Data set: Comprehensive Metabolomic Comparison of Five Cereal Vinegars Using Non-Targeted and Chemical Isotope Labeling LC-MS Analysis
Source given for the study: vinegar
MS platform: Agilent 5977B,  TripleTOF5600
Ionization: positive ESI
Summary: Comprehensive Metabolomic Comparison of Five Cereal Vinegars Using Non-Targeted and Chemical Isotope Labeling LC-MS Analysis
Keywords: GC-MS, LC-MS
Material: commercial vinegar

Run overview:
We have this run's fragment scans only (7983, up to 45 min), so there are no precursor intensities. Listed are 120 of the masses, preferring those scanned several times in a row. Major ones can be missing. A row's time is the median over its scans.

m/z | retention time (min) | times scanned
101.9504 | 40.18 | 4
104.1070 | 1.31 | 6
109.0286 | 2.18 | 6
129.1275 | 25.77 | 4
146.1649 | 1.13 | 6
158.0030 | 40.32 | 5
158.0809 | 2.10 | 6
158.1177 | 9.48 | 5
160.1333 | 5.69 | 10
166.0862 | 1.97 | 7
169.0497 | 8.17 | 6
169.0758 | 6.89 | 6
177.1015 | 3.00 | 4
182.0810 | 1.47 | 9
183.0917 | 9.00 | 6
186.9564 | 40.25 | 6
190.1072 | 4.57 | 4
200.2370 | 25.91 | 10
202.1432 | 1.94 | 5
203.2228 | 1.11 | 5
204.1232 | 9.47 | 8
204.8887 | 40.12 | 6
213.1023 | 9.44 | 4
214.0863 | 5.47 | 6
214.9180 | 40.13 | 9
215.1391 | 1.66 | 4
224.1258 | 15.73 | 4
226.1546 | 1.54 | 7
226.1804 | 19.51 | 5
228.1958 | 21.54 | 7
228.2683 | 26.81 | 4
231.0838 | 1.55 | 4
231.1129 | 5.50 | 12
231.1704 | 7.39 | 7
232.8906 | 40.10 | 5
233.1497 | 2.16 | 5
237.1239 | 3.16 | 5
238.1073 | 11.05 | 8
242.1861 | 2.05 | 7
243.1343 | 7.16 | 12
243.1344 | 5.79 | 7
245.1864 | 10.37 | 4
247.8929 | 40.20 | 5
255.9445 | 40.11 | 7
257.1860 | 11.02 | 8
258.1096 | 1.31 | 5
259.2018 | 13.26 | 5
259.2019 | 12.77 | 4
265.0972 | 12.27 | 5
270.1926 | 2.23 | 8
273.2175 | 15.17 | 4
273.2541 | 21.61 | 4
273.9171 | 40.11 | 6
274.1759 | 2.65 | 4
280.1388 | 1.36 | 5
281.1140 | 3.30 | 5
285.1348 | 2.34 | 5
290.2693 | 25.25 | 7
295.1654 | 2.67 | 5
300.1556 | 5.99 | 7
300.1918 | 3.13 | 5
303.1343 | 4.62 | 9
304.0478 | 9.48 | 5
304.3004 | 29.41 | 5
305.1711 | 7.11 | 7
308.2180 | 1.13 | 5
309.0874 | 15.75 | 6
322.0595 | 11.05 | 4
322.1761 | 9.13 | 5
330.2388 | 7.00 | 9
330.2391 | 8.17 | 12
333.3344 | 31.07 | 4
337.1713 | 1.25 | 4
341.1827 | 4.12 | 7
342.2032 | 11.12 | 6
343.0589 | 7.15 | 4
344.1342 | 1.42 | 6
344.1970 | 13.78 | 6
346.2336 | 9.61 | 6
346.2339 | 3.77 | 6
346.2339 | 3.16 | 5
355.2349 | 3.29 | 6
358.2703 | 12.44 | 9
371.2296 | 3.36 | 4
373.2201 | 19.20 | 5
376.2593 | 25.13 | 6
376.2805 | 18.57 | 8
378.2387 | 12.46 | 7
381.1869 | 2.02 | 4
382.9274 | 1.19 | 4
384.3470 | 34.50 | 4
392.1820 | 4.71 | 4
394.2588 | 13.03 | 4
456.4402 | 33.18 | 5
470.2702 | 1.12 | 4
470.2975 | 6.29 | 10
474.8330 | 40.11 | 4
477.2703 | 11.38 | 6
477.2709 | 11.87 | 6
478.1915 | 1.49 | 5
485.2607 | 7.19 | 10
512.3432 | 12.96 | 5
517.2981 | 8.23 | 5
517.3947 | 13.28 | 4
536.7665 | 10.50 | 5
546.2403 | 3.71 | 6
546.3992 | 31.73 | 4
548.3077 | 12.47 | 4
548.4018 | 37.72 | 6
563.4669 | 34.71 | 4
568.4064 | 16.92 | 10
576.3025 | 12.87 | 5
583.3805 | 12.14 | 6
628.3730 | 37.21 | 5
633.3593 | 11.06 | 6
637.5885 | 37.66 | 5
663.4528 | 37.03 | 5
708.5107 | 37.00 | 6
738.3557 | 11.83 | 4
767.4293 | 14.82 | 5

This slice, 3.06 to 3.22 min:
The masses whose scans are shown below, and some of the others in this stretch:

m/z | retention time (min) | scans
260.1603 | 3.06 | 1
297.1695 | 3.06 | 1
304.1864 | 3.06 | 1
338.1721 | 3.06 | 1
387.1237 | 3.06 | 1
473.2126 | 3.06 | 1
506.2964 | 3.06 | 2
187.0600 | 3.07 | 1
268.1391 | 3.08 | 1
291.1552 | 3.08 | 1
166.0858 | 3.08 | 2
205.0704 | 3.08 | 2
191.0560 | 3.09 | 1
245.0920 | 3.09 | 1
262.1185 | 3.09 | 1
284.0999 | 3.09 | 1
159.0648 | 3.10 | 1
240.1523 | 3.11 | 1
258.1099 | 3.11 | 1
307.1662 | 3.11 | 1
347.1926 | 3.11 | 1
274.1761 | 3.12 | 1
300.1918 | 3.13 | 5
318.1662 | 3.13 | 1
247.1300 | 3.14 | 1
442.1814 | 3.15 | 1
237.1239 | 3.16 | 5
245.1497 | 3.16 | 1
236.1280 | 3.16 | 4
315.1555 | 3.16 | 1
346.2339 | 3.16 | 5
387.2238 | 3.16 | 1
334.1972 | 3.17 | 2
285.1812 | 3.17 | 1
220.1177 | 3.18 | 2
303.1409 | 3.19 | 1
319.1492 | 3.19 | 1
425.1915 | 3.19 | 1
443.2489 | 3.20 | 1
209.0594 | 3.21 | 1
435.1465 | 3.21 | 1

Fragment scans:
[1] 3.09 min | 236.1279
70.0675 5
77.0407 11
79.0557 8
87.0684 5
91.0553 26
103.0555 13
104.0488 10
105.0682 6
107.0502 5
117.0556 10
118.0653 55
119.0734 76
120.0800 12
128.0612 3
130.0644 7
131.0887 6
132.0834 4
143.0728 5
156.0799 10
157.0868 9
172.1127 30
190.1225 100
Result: Likely formula C13H17NO3 ([M+H]+, ion C13H18NO3+). Estimated probability 0.93. Likely class: Carboxylic acids and derivatives.
Fragment ions: m/z 190.1225 C12H16NO+ loss of CH2O2; m/z 172.1127 C12H14N+ loss of CH2O2 + H2O; m/z 157.0868 C8H13O3+ loss of C5H5N; m/z 156.0799 C11H10N+; m/z 130.0644 C9H8N+; m/z 120.0800 C8H10N+; m/z 119.0734 C8H9N+•; m/z 118.0653 C8H8N+; m/z 117.0556 C5H9O3+; m/z 107.0502 C7H7O+; m/z 104.0488 C7H6N+; m/z 103.0555 C8H7+; m/z 91.0553 C7H7+
Possible structures for C13H17NO3 [M+H]+ (probability): CC(=O)C(C)NC(Cc1ccccc1)C(=O)O (in silico) (0.19); not listed (0.81)

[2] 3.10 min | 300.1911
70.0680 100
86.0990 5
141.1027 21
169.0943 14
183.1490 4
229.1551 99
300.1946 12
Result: Likely formula C14H25N3O4 ([M+H]+, ion C14H26N3O4+). A better scan would help confirm this. Estimated probability 0.74.
Fragment ions: m/z 300.1946 C14H26N3O4+ (precursor); m/z 229.1551 C11H21N2O3+ loss of C3H5NO; m/z 183.1490 C10H19N2O+; m/z 141.1027 C7H13N2O+

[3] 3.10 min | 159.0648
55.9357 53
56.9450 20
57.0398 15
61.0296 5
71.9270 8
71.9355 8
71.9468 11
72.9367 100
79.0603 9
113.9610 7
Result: Tentative composition C7H11O4+. This spectrum alone may not be enough to confirm it. Some main peaks are unassigned, so the spectrum may be mixed.

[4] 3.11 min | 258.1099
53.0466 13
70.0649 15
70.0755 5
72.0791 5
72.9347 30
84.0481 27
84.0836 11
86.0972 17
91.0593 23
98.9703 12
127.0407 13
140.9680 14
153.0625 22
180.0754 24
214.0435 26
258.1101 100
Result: Appears at about the same time as scan 1, and the two masses fit one molecule, C13H17NO3, as [M+H]+ there and [M+Na]+ here. The ion is then C13H17NNaO3+.

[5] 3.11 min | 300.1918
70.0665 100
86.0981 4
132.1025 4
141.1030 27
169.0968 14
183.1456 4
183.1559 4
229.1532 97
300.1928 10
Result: Tentative composition C14H26N3O4+. A better scan would help confirm this.

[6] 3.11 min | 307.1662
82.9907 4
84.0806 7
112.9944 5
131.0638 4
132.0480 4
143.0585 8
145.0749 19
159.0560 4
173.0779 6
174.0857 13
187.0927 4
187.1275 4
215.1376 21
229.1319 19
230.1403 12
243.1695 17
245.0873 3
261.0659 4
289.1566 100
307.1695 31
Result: Mass differences fit H2O to 289.1566. Low-mass fragments fit 84.0806 C5H10N+. Formula candidates: C16H23N2O4+, score 0.49. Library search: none.

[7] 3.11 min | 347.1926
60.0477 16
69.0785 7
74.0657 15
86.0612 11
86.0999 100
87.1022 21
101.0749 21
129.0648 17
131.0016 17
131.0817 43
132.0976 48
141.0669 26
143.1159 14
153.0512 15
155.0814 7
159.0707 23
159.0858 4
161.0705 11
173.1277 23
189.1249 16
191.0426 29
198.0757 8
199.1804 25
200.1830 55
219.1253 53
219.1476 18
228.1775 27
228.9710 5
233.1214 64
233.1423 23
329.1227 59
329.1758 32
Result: Tentative composition C14H27N4O6+. This spectrum alone may not be enough to confirm it.

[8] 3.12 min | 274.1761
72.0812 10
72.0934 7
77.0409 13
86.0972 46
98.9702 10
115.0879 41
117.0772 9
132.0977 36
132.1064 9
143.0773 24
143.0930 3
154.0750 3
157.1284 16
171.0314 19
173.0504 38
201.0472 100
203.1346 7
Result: Composition C12H24N3O4+; not identified further. A better scan would help confirm this. Some main peaks are unassigned, so the spectrum may be mixed.

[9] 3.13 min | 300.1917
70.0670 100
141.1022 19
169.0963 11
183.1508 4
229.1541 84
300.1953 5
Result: Likely formula C14H25N3O4 ([M+H]+, ion C14H26N3O4+). Estimated probability 0.99.
Fragment ions: m/z 300.1953 C14H26N3O4+ (precursor); m/z 229.1541 C11H21N2O3+ loss of C3H5NO; m/z 169.0963 C8H13N2O2+; m/z 141.1022 C7H13N2O+
Possible structures for C14H25N3O4 [M+H]+ (probability): Ala-Pro-Ile, CCC(C)C(NC(=O)C1CCCN1C(=O)C(C)N)C(=O)O (0.48); Ala-Pro-Leu, CC(C)CC(NC(=O)C1CCCN1C(=O)C(C)N)C(=O)O (0.12); not listed (0.40)

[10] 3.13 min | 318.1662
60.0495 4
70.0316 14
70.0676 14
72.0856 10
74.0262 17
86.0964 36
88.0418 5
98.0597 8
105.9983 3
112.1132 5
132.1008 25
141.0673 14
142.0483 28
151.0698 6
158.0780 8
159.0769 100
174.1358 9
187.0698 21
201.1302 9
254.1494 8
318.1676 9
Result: Tentative composition C13H24N3O6+. This spectrum alone may not be enough to confirm it. Estimated probability 0.77.
Fragment ions: m/z 318.1676 C13H24N3O6+ (precursor); m/z 254.1494 C12H20N3O3+ loss of CH2O2 + H2O; m/z 159.0769 C6H11N2O3+; m/z 141.0673 C6H9N2O2+; m/z 112.1132 C7H14N+; m/z 98.0597 C5H8NO+; m/z 86.0964 C5H12N+

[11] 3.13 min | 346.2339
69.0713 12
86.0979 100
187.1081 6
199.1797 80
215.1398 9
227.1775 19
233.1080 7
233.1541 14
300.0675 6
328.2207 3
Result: Likely formula C16H31N3O5 ([M+H]+, ion C16H32N3O5+). Estimated probability 0.93. Likely class: Polypeptides. A better scan would help confirm this.
Fragment ions: m/z 233.1541 C15H21O2+; m/z 227.1775 C12H23N2O2+; m/z 215.1398 C10H19N2O3+; m/z 199.1797 C11H23N2O+; m/z 187.1081 C8H15N2O3+

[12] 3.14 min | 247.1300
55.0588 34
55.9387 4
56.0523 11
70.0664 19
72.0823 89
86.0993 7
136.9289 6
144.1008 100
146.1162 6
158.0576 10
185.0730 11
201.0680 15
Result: Composition C10H19N2O5+; not identified further. Possibly formed in the source.

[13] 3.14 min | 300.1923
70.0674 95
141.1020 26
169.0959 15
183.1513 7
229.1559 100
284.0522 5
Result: Likely formula C14H25N3O4 ([M+H]+, ion C14H26N3O4+). A better scan would help confirm this. Estimated probability 0.72.
Fragment ions: m/z 229.1559 C11H21N2O3+ loss of C3H5NO; m/z 141.1020 C7H13N2O+

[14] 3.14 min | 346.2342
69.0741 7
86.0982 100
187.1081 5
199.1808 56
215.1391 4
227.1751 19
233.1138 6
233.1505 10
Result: Composition C16H32N3O5+; not identified further. Some main peaks are unassigned, so the spectrum may be mixed.

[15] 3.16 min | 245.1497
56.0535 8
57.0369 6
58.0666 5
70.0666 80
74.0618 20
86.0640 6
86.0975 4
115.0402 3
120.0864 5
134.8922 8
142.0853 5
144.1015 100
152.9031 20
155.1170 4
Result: Likely formula C11H20N2O4 ([M+H]+, ion C11H21N2O4+).

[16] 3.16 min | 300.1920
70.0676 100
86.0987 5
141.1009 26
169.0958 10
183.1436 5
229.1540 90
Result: Composition C14H26N3O4+; not identified further. A better scan would help confirm this.

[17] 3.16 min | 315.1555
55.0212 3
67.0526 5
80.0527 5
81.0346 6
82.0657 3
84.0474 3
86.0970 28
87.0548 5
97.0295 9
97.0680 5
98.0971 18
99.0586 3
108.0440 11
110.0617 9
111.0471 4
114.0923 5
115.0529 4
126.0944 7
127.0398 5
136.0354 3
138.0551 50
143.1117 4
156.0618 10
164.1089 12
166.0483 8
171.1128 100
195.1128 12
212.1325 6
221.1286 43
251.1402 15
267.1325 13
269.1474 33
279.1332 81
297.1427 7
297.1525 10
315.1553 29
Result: Mass differences fit CH2O2 + H2O to 251.1402. Low-mass fragments fit 114.0923 C6H12NO+, 98.0971 C6H12N+, 97.0295 C5H5O2+, 86.0970 C5H12N+, 81.0346 C5H5O+. No formula scored well. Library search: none.

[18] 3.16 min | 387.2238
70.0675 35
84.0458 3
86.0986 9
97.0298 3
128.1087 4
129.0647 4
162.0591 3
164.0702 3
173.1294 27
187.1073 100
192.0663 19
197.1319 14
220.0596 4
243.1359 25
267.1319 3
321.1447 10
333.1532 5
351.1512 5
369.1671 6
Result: Likely formula C17H30N4O6 ([M+H]+, ion C17H31N4O6+). Estimated probability 0.93.
Fragment ions: m/z 243.1359 C11H19N2O4+; m/z 197.1319 C15H17+; m/z 192.0663 C10H10NO3+; m/z 187.1073 C8H15N2O3+; m/z 173.1294 C8H17N2O2+

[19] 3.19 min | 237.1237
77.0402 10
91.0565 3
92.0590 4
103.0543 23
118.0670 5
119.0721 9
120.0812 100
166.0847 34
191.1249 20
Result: Likely formula C12H16N2O3 ([M+H]+, ion C12H17N2O3+). Estimated probability 0.92. Likely class: Carboxylic acids and derivatives. A better scan would help confirm this.
Fragment ions: m/z 120.0812 C8H10N+; m/z 103.0543 C8H7+
Possible structures for C12H16N2O3 [M+H]+ (probability): 2-(ethylcarbamoylamino)-3-phenylpropanoic acid, CCNC(=O)NC(Cc1ccccc1)C(=O)O (0.13); Ala-phe, CC(N)C(=O)NC(Cc1ccccc1)C(=O)O (0.10); beta-Ala-Phe, NCCC(=O)NC(Cc1ccccc1)C(=O)O (0.04); not listed (0.73)

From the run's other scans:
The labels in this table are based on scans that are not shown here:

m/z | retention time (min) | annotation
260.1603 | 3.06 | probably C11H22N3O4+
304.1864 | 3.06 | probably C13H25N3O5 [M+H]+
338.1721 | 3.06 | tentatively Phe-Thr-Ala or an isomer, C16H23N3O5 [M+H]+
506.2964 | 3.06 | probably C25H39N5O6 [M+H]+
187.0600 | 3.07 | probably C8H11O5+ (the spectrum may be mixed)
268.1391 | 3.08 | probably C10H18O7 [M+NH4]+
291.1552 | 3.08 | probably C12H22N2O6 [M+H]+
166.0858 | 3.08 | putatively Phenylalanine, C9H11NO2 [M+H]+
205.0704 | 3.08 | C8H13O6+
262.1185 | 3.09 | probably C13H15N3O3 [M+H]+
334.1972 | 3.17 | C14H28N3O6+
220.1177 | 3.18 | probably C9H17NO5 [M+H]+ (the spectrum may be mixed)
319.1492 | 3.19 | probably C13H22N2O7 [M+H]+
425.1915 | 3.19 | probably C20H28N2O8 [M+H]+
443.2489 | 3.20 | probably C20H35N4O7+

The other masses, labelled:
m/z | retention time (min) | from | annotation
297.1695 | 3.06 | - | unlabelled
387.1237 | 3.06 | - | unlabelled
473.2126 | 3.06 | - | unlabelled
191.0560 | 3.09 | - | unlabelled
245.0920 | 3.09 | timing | probably [M+H-NH3]+ of the molecule that gives 262.1185 (C13H15N3O3)
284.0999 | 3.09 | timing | probably [M+Na]+ of the molecule that gives 262.1185 (C13H15N3O3)
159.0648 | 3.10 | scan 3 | tentatively C7H11O4+ (the spectrum may be mixed)
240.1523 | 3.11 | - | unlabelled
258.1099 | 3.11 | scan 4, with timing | probably [M+Na]+ of the molecule that gives 236.1280 (C13H17NO3)
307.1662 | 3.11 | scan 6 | unlabelled
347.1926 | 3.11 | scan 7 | tentatively C14H27N4O6+
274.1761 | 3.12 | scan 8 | probably C12H24N3O4+ (the spectrum may be mixed)
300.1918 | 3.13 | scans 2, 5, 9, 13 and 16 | probably C14H25N3O4 [M+H]+
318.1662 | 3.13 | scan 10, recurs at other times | tentatively C13H24N3O6+ (perhaps background, or a peak's tail)
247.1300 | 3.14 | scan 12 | probably C10H19N2O5+
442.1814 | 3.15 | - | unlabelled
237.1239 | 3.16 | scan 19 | probably C12H16N2O3 [M+H]+
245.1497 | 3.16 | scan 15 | probably C11H20N2O4 [M+H]+
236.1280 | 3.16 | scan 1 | probably C13H17NO3 [M+H]+
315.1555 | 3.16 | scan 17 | unlabelled
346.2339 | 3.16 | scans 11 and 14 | probably C16H31N3O5 [M+H]+
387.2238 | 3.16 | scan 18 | probably C17H30N4O6 [M+H]+
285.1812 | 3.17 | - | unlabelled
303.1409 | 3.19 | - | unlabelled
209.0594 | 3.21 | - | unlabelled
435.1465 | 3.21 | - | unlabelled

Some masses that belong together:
- At 3.09 min, 3 masses probably come from one molecule, C13H15N3O3: 262.1185 [M+H]+, 284.0999 [M+Na]+ and 245.0920 [M+H-NH3]+.
- At 3.16 min, 2 masses probably come from one molecule, C13H17NO3: 236.1280 [M+H]+ and 258.1099 [M+Na]+.